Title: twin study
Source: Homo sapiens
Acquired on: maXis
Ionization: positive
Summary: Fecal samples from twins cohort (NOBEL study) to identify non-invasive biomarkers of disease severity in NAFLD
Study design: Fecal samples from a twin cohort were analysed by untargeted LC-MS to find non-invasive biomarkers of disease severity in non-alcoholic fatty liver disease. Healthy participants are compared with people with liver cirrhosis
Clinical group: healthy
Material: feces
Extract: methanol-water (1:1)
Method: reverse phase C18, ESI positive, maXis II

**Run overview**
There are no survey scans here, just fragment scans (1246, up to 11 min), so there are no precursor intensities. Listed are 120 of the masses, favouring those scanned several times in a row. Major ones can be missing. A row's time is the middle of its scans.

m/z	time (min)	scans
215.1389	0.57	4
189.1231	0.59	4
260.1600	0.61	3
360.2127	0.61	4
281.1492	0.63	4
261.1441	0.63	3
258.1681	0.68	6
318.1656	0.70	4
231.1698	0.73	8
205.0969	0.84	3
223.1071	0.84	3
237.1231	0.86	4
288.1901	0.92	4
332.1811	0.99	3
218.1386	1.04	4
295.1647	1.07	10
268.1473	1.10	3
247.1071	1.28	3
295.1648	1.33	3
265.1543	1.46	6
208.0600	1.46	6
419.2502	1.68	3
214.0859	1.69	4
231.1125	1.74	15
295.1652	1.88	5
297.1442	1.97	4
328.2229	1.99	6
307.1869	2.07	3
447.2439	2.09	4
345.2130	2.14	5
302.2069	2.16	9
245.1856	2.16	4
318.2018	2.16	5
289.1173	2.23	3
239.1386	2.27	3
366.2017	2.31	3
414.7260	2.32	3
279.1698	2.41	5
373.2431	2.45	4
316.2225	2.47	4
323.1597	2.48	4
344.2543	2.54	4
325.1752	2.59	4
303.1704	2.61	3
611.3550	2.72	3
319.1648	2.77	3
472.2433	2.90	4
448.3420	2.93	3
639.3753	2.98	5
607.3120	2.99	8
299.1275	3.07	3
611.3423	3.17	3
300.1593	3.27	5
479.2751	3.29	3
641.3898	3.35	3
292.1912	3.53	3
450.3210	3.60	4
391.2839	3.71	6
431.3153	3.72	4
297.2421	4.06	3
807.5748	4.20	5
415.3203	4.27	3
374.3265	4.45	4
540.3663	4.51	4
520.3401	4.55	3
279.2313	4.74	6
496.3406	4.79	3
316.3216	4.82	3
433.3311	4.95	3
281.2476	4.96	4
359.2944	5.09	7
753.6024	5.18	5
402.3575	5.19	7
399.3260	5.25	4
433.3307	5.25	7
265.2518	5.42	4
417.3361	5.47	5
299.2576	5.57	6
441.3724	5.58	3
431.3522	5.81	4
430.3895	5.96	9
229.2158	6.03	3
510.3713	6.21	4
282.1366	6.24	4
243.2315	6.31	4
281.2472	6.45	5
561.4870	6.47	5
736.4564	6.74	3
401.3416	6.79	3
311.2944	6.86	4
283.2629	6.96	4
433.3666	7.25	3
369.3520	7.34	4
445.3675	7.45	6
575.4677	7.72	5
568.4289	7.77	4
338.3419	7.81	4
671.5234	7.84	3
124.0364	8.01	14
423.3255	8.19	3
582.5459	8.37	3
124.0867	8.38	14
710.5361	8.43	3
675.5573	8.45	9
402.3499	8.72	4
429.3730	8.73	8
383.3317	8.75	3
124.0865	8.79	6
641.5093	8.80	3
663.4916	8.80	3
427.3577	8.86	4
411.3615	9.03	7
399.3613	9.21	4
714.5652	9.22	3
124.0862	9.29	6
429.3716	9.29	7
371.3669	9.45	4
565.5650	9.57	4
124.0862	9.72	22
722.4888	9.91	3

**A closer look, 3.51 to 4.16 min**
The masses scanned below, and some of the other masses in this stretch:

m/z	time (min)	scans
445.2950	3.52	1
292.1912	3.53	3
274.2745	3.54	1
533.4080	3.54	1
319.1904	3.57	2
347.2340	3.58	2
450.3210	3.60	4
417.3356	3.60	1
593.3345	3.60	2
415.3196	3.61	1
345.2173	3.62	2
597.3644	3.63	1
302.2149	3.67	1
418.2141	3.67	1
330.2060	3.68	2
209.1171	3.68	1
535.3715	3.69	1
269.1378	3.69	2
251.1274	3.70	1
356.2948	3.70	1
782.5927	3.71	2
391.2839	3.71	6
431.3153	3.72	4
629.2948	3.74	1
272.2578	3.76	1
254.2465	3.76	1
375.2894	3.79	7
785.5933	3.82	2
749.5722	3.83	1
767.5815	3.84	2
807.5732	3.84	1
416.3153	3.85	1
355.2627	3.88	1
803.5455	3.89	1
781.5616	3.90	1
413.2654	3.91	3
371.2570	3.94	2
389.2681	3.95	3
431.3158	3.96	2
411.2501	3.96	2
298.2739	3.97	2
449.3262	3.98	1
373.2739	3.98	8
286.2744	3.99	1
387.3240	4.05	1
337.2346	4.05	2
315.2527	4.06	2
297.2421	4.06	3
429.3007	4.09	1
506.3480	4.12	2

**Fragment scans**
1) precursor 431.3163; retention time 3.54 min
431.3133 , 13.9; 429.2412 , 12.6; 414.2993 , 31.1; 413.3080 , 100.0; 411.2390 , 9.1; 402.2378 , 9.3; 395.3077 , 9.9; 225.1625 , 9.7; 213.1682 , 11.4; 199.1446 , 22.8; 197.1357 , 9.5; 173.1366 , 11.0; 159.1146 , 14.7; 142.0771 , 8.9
Ion formula probably C27H43O4+. A better scan would help confirm this.

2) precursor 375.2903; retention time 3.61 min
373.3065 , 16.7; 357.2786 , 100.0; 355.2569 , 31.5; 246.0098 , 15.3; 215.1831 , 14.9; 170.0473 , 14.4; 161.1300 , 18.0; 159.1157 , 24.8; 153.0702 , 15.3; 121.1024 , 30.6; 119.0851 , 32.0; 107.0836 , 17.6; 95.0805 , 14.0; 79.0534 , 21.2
Ion formula C24H39O3+; adduct and structure open.

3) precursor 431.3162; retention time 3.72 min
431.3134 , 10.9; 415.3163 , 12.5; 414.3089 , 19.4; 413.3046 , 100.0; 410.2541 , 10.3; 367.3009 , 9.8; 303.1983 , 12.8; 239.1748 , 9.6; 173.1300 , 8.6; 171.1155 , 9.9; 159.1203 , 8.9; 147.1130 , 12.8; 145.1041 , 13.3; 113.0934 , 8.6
Ion formula C27H43O4+; adduct and structure open. (p = 0.98).
Assigned peaks: 431.3134 C27H43O4+ precursor; 413.3046 C27H41O3+; 367.3009 C26H39O+; 171.1155 C13H15+

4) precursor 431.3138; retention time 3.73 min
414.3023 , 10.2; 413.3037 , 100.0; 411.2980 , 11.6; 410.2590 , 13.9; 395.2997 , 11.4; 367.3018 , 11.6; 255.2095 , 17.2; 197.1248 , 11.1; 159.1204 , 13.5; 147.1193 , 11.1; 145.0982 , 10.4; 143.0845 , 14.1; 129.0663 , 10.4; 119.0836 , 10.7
Ion formula C27H43O4+; adduct and structure open. (p = 0.94).
Assigned peaks: 413.3037 C27H41O3+; 255.2095 C19H27+; 143.0845 C11H11+

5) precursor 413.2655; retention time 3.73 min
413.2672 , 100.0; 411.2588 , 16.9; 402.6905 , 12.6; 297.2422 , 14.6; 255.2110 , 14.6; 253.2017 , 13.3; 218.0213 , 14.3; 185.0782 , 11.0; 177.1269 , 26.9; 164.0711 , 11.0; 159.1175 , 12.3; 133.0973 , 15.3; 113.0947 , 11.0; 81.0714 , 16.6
Ion formula probably C24H38NaO4+.

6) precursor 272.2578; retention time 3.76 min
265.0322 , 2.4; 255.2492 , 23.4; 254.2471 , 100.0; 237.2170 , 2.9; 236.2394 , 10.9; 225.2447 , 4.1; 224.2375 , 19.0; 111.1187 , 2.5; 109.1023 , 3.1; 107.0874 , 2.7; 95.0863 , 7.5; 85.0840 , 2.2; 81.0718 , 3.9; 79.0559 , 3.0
Ion formula C16H34NO2+; adduct and structure open. A better scan would help confirm this. (p = 0.97).
Assigned peaks: 254.2471 C16H32NO+; 224.2375 C15H30N+; 95.0863 C7H11+

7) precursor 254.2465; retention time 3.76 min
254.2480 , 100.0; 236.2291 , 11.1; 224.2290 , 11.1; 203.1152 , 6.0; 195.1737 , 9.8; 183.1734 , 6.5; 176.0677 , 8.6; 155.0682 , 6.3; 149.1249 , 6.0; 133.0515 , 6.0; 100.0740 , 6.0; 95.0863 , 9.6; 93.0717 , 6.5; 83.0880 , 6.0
Ion formula C16H32NO+; adduct and structure open. A better scan would help confirm this.

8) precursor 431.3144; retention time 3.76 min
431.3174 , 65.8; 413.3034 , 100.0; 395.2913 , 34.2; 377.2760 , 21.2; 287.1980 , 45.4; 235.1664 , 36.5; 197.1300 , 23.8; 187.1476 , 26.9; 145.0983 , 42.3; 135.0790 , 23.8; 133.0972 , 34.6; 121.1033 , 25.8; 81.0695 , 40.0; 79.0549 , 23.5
Ion formula C27H43O4+; adduct and structure open.

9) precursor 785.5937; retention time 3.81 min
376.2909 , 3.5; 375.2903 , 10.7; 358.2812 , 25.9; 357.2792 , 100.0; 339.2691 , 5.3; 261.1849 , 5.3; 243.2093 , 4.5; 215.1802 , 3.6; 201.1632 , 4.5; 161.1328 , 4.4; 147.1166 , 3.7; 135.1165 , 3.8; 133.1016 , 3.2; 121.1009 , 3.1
Ion formula C48H81O8+; adduct and structure open. (p = 1.00). Class: Steroids and steroid derivatives.
Assigned peaks: 375.2903 C24H39O3+; 357.2792 C24H37O2+; 339.2691 C24H35O+; 261.1849 C17H25O2+; 243.2093 C18H27+; 201.1632 C15H21+; 161.1328 C12H17+

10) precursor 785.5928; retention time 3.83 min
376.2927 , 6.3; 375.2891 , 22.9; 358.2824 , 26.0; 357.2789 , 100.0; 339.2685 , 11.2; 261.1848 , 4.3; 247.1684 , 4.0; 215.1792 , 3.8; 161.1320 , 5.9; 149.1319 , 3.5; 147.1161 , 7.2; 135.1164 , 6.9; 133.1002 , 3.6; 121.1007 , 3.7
Ion formula C48H81O8+; adduct and structure open. (p = 1.00). Class: Steroids and steroid derivatives.
Assigned peaks: 375.2891 C24H39O3+; 357.2789 C24H37O2+; 339.2685 C24H35O+; 261.1848 C17H25O2+; 161.1320 C12H17+; 147.1161 C11H15+; 135.1164 C10H15+

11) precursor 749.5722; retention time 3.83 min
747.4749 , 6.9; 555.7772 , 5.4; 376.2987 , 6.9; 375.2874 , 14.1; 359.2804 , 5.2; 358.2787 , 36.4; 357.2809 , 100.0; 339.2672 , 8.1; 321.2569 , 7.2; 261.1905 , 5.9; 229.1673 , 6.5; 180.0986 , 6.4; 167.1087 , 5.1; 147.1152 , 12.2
Ion formula C48H77O6+; adduct and structure open.

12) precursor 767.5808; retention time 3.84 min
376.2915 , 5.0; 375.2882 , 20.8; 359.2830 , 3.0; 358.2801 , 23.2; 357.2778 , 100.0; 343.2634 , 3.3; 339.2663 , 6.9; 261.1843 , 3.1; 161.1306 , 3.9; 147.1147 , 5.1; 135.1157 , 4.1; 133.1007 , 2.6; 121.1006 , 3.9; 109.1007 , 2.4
Likely formula C48H78O7 ([M+H]+, ion C48H79O7+). (p = 0.89). Class: Steroids and steroid derivatives.
Candidates for C48H78O7 [M+H]+, with the chance of each: CC(CCC(=O)OC1CCC2(C)C(C1)CC(O)C1C2CCC2(C)C(C(C)CCC(=O)O)CCC12)C1CCC2C3C(O)CC4CC(O)CCC4(C)C3CCC12C, p=12%; CC(CCC(=O)OC1CCC2(C)C(CCC3C2CC(O)C2(C)C(C(C)CCC(=O)O)CCC32)C1)C1CCC2C3CCC4CC(O)CCC4(C)C3CC(O)C12C, p=8%; CC(CCC(=O)O)C1CCC2C3C(O)CC4CC(OC(=O)CCC(C)C5CCC6C7CCC8CC(O)CCC8(C)C7CC(O)C56C)CCC4(C)C3CCC12C, p=3%; CC(CCC(=O)OC1CCC2(C)C(C1)CC(O)C1C2CCC2(C)C(C(C)CCC(=O)O)CCC12)C1CCC2C3CC(O)C4CC(O)CCC4(C)C3CCC12C, p=3%; CC(CCC(=O)OC1CC2CC(O)CCC2(C)C2CCC3(C)C(C(C)CCC(=O)O)CCC3C12)C1CCC2C3C(O)CC4CC(O)CCC4(C)C3CCC12C, p=3%; not listed, p=71%
Assigned peaks: 375.2882 C24H39O3+; 357.2778 C24H37O2+; 339.2663 C24H35O+; 135.1157 C10H15+

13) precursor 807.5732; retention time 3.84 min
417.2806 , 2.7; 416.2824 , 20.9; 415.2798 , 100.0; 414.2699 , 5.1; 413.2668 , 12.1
Ion formula C48H80NaO8+; adduct and structure open. (p = 1.00). Class: Steroids and steroid derivatives.
Assigned peaks: 415.2798 C24H40NaO4+

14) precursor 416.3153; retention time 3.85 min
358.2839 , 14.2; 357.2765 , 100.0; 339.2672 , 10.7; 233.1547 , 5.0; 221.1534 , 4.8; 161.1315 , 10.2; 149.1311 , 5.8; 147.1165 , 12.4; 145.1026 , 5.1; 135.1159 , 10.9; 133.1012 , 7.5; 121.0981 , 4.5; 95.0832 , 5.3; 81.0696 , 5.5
Ion formula probably C26H42NO3+. This ion alone may not settle the call. (p = 0.88).
Assigned peaks: 358.2839 C24H38O2+•; 357.2765 C24H37O2+; 339.2672 C24H35O+; 221.1534 C14H21O2+; 161.1315 C12H17+; 149.1311 C11H17+; 147.1165 C11H15+; 135.1159 C10H15+; 133.1012 C10H13+; 81.0696 C6H9+

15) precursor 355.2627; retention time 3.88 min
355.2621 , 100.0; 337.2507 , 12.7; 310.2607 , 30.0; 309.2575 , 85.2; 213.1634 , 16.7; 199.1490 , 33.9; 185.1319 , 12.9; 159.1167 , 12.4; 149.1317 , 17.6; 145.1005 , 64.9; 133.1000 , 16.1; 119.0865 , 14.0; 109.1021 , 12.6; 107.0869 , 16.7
Ion formula C24H35O2+; adduct and structure open. (p = 1.00). Class: Steroids and steroid derivatives. Possibly formed in the source.
Assigned peaks: 355.2621 C24H35O2+ precursor; 337.2507 C24H33O+; 309.2575 C23H33+; 213.1634 C16H21+; 185.1319 C14H17+; 159.1167 C12H15+; 149.1317 C11H17+; 145.1005 C11H13+; 133.1000 C10H13+

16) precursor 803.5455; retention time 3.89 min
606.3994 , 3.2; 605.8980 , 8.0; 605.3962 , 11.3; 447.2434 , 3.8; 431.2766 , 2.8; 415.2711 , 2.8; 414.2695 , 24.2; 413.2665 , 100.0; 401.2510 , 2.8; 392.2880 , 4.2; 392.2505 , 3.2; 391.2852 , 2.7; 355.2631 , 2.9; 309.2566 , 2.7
Ion formula C48H76NaO8+; adduct and structure open. (p = 1.00). Class: Steroids and steroid derivatives.
Assigned peaks: 605.3962 C33H58NaO8+

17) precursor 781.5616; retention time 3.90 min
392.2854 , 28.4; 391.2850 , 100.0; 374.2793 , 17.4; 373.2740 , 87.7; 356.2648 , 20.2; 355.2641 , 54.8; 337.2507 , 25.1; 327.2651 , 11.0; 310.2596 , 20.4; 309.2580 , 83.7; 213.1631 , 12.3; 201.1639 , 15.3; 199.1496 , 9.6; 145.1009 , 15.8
Ion formula C48H77O8+; adduct and structure open. (p = 1.00). Class: Steroids and steroid derivatives.
Assigned peaks: 391.2850 C24H39O4+; 373.2740 C24H37O3+; 355.2641 C24H35O2+; 337.2507 C24H33O+; 327.2651 C23H35O+; 309.2580 C23H33+; 213.1631 C16H21+; 201.1639 C15H21+; 145.1009 C11H13+

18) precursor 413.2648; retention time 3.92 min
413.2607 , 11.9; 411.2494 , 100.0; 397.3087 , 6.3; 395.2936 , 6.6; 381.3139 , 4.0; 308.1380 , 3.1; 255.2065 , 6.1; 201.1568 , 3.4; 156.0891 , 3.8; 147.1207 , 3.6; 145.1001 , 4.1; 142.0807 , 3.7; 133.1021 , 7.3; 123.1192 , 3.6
Ion formula probably C24H38NaO4+.

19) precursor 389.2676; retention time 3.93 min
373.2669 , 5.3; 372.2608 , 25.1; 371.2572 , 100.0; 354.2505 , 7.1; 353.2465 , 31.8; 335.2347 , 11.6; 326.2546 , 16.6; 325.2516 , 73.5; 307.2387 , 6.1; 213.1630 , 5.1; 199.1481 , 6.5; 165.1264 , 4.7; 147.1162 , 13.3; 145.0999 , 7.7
[M+H]+ of C24H36O4; a weak lead is 3,12-Diketocholanic acid, CC(CCC(=O)O)C1CCC2C3CCC4CC(=O)CCC4(C)C3CC(=O)C12C or something close to it. (p = 0.51). Class: Steroids and steroid derivatives.
Candidates for C24H36O4 [M+H]+, with the chance of each: 3,12-Diketocholanic acid, CC(CCC(=O)O)C1CCC2C3CCC4CC(=O)CCC4(C)C3CC(=O)C12C, p=32%; 7,12-Dioxo-5beta-cholan-24-oic acid, CC(CCC(=O)O)C1CCC2C3C(=O)CC4CCCCC4(C)C3CC(=O)C12C, p=5%; not listed, p=63%
Assigned peaks: 371.2572 C24H35O3+; 353.2465 C24H33O2+; 335.2347 C24H31O+; 325.2516 C23H33O+; 213.1630 C16H21+; 199.1481 C15H19+; 165.1264 C11H17O+; 147.1162 C11H15+; 145.0999 C11H13+

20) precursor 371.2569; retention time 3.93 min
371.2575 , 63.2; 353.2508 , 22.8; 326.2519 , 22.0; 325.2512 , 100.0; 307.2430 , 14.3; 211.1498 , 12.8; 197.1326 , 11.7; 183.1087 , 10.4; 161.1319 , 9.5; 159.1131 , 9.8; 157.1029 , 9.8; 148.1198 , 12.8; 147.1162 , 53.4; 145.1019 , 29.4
Appears at about the same time as scan 19, and the two masses fit one molecule, C24H36O4, as [M+H]+ there and [M+H-H2O]+ here. The ion is then C24H35O3+.
Assigned peaks: 371.2575 C24H35O3+ precursor; 325.2512 C23H33O+; 307.2430 C23H31+; 197.1326 C15H17+; 161.1319 C12H17+; 147.1162 C11H15+

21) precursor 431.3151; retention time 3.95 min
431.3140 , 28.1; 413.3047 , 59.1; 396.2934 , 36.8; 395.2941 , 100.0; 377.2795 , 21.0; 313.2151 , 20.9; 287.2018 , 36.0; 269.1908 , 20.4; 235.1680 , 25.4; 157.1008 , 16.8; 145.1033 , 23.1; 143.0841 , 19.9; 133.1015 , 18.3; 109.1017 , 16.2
Ion formula C27H43O4+; adduct and structure open. (p = 1.00). Class: Steroids and steroid derivatives.
Assigned peaks: 431.3140 C27H43O4+ precursor; 413.3047 C27H41O3+; 395.2941 C27H39O2+; 313.2151 C21H29O2+; 269.1908 C19H25O+; 235.1680 C15H23O2+; 157.1008 C12H13+; 143.0841 C11H11+; 133.1015 C10H13+; 109.1017 C8H13+

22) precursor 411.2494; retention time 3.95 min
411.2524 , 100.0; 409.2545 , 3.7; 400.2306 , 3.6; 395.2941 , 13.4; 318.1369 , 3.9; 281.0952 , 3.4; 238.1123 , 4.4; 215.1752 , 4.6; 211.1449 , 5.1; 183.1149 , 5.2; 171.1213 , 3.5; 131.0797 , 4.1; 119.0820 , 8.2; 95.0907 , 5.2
Appears at about the same time as scan 19, and together they fit one molecule, C24H36O4, as [M+H]+ there and [M+Na]+ here. That would make the ion C24H36NaO4+.

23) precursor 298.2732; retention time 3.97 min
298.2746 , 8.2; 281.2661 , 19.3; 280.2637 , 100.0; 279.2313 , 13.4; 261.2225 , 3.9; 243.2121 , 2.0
Likely formula C18H35NO2 ([M+H]+, ion C18H36NO2+). A better scan would help confirm this. (p = 0.70).
Assigned peaks: 298.2746 C18H36NO2+ precursor; 280.2637 C18H34NO+

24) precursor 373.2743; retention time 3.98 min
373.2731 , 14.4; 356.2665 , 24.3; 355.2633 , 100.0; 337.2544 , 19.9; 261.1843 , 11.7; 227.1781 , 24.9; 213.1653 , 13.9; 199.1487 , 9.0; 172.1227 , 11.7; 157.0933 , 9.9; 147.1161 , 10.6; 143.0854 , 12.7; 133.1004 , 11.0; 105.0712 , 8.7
cholic acid, CC(CCC(=O)O)C1CCC2C3C(O)CC4CC(O)CCC4(C)C3CC(O)C12C or a close isomer (C24H40O5, [M+H-2H2O]+). (p = 0.93). Class: Steroids and steroid derivatives.
Candidates for C24H40O5 [M+H-2H2O]+, with the chance of each: cholic acid, CC(CCC(=O)O)C1CCC2C3C(O)CC4CC(O)CCC4(C)C3CC(O)C12C, p=48%; Cygnocholic acid, CC(CCC(=O)O)C1CC(O)C2C3C(O)CC4CC(O)CCC4(C)C3CCC12C, p=4%; avicholic acid, CC(CCC(=O)O)C1C(O)CC2C3C(O)CC4CC(O)CCC4(C)C3CCC21C, p=4%; CC(CCC(=O)O)C1CCC2C3CCC4CC(O)CCC4(CO)C3CC(O)C12C, p=3%; not listed, p=41%
Assigned peaks: 373.2731 C24H37O3+ precursor; 355.2633 C24H35O2+; 261.1843 C17H25O2+; 227.1781 C17H23+; 199.1487 C15H19+; 147.1161 C11H15+; 143.0854 C11H11+; 133.1004 C10H13+

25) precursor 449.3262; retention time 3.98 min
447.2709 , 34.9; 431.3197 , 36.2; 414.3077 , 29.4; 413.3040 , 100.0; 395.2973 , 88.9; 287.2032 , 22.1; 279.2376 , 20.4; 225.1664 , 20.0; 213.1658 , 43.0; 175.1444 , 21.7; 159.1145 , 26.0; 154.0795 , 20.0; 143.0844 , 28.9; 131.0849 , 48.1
Losses from the precursor: 2 H2O to 413.3040. Small ions: 131.0849 C10H11+.

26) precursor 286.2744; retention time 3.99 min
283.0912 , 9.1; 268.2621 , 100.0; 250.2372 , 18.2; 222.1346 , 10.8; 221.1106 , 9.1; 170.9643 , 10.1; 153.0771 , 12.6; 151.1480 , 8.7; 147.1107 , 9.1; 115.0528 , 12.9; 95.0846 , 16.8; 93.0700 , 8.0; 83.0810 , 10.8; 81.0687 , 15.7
Likely formula C17H35NO2 ([M+H]+, ion C17H36NO2+). (p = 0.77).
Assigned peaks: 268.2621 C17H34NO+; 151.1480 C11H19+; 95.0846 C7H11+; 93.0700 C7H9+; 81.0687 C6H9+

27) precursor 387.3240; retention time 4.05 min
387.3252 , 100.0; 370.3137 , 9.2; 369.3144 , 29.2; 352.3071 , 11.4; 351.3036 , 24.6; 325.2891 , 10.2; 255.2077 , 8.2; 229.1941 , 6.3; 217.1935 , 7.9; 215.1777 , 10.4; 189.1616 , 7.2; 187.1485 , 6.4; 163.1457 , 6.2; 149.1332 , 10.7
Ion formula probably C26H43O2+. (p = 0.80).
Candidates for C26H42O2 [M+H]+, with the chance of each: CC(=O)CCC(C)C1CCC2C3CC=C4CC(C)(O)CCC4(C)C3CCC12C, p=5%; CC(=O)CCCC(C)C1CCC2C3CC=C4CC(O)CCC4(C)C3CCC12C, p=4%; CCC1(O)CCC2(C)C(=CCC3C2CCC2(C)C(C(C)CCC=O)CCC32)C1, p=3%; not listed, p=88%
Assigned peaks: 387.3252 C26H43O2+ precursor; 369.3144 C26H41O+; 351.3036 C26H39+; 325.2891 C24H37+; 229.1941 C17H25+; 217.1935 C16H25+; 215.1777 C16H23+; 187.1485 C14H19+

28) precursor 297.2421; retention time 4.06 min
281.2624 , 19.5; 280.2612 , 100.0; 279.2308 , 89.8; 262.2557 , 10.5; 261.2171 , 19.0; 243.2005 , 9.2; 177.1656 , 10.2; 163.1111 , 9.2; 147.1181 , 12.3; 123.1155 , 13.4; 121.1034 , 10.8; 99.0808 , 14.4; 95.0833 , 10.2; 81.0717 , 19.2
Ion formula C18H33O3+; adduct and structure open. Much of the strong signal is not assigned to this ion.

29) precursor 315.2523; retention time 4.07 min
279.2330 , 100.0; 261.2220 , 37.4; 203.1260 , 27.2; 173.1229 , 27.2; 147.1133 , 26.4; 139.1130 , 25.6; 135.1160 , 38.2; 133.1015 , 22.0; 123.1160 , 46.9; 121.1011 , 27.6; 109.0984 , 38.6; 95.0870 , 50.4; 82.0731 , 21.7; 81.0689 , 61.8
Likely formula C18H34O4 ([M+H]+, ion C18H35O4+).

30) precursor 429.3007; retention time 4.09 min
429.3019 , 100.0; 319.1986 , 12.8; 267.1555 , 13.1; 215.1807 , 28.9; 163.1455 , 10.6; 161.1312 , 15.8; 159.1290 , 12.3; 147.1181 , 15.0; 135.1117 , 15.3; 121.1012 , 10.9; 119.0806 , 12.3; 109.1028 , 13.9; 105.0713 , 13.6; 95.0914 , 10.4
Ion formula probably C27H41O4+.

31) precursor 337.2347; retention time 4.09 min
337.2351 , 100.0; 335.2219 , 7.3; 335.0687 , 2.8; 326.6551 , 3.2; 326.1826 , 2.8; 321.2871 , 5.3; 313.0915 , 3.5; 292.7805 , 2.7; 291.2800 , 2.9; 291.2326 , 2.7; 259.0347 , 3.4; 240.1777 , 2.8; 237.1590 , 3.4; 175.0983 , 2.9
Elutes with scan 29, and together they fit one molecule, C18H34O4, as [M+H]+ there and [M+Na]+ here. From this scan alone: No confident match or formula.

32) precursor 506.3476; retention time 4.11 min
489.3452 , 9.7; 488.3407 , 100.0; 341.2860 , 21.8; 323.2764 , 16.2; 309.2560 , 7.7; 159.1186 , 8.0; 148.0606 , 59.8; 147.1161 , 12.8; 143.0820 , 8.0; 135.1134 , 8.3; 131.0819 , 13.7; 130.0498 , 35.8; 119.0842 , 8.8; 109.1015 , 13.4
Ion formula C29H48NO6+; adduct and structure open. A better scan would help confirm this.

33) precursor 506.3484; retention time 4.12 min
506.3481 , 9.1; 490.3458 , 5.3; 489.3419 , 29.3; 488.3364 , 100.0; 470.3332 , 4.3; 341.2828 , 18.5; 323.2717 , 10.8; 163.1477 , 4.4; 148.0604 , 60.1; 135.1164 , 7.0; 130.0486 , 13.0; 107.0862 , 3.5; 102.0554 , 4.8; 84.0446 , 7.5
[M+H]+ of C29H47NO6; best candidate, uncertain: glutamylolithocholic acid, CC(CCC(=O)NC(CCC(=O)O)C(=O)O)C1CCC2C3CCC4CC(O)CCC4(C)C3CCC12C. (p = 0.67). Class: Steroids and steroid derivatives.
Candidates for C29H47NO6 [M+H]+, with the chance of each: glutamylolithocholic acid, CC(CCC(=O)NC(CCC(=O)O)C(=O)O)C1CCC2C3CCC4CC(O)CCC4(C)C3CCC12C, p=67%; CC(=O)OC1CCC2(C)C(CCC3C2CCC2(C)C(C(C)CCC(=O)NC(CO)C(=O)O)CCC32)C1 (in silico), p=3%; not listed, p=30%
Assigned peaks: 506.3481 C29H48NO6+ precursor; 488.3364 C29H46NO5+; 341.2828 C24H37O+; 323.2717 C24H35+; 163.1477 C12H19+; 148.0604 C5H10NO4+; 135.1164 C10H15+; 130.0486 C5H8NO3+; 102.0554 C4H8NO2+; 84.0446 C4H6NO+

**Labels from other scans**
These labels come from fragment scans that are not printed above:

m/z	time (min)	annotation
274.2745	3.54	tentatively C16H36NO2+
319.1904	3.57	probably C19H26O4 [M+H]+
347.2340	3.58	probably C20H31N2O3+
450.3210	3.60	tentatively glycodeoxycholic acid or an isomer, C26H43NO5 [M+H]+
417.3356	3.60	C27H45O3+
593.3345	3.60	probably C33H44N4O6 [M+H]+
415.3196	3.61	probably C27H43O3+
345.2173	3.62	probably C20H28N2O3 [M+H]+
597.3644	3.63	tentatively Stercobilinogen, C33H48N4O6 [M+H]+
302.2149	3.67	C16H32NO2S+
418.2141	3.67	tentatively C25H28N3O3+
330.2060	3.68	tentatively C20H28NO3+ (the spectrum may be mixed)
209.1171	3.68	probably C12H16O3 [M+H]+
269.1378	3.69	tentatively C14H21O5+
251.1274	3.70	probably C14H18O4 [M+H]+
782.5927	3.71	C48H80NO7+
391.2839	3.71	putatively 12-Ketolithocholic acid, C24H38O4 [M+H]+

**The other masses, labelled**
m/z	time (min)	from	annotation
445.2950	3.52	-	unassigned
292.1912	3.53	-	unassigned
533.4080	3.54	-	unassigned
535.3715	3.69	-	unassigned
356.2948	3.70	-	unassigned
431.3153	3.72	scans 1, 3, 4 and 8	tentatively C27H43O4+
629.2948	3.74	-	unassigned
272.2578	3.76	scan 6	probably C16H34NO2+
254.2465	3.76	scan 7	probably C16H32NO+
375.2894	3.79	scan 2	probably C24H39O3+
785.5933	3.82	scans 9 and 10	C48H81O8+
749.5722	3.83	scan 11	probably C48H77O6+
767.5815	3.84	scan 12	probably C48H78O7 [M+H]+
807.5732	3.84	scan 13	C48H80NaO8+
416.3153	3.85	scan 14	tentatively C26H42NO3+
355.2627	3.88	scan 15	C24H35O2+
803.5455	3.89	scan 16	C48H76NaO8+
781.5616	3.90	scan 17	C48H77O8+
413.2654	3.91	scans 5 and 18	tentatively C24H38NaO4+
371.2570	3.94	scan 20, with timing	probably [M+H-H2O]+ of the molecule that gives 389.2681 (tentatively 3,12-Diketocholanic acid or an isomer)
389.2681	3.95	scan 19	tentatively 3,12-Diketocholanic acid or an isomer, C24H36O4 [M+H]+
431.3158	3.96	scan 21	C27H43O4+
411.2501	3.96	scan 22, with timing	probably [M+Na]+ of the molecule that gives 389.2681 (tentatively 3,12-Diketocholanic acid or an isomer)
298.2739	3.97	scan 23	probably C18H35NO2 [M+H]+
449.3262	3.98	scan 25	unassigned
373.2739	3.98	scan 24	cholic acid or an isomer, C24H40O5 [M+H-2H2O]+
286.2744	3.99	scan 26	probably C17H35NO2 [M+H]+
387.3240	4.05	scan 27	tentatively C26H43O2+
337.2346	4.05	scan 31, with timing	probably [M+Na]+ of the molecule that gives 315.2527 (C18H34O4)
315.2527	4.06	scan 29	probably C18H34O4 [M+H]+
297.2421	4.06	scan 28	probably C18H33O3+ (the spectrum may be mixed)
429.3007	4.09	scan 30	tentatively C27H41O4+
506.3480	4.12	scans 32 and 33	tentatively glutamylolithocholic acid, C29H47NO6 [M+H]+

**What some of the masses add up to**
- At 3.95 min, 3 masses probably come from one molecule, tentatively 3,12-Diketocholanic acid or an isomer (C24H36O4): 389.2681 [M+H]+, 411.2501 [M+Na]+ and 371.2570 [M+H-H2O]+.
- At 4.06 min, 2 masses probably come from one molecule, C18H34O4: 315.2527 [M+H]+ and 337.2346 [M+Na]+.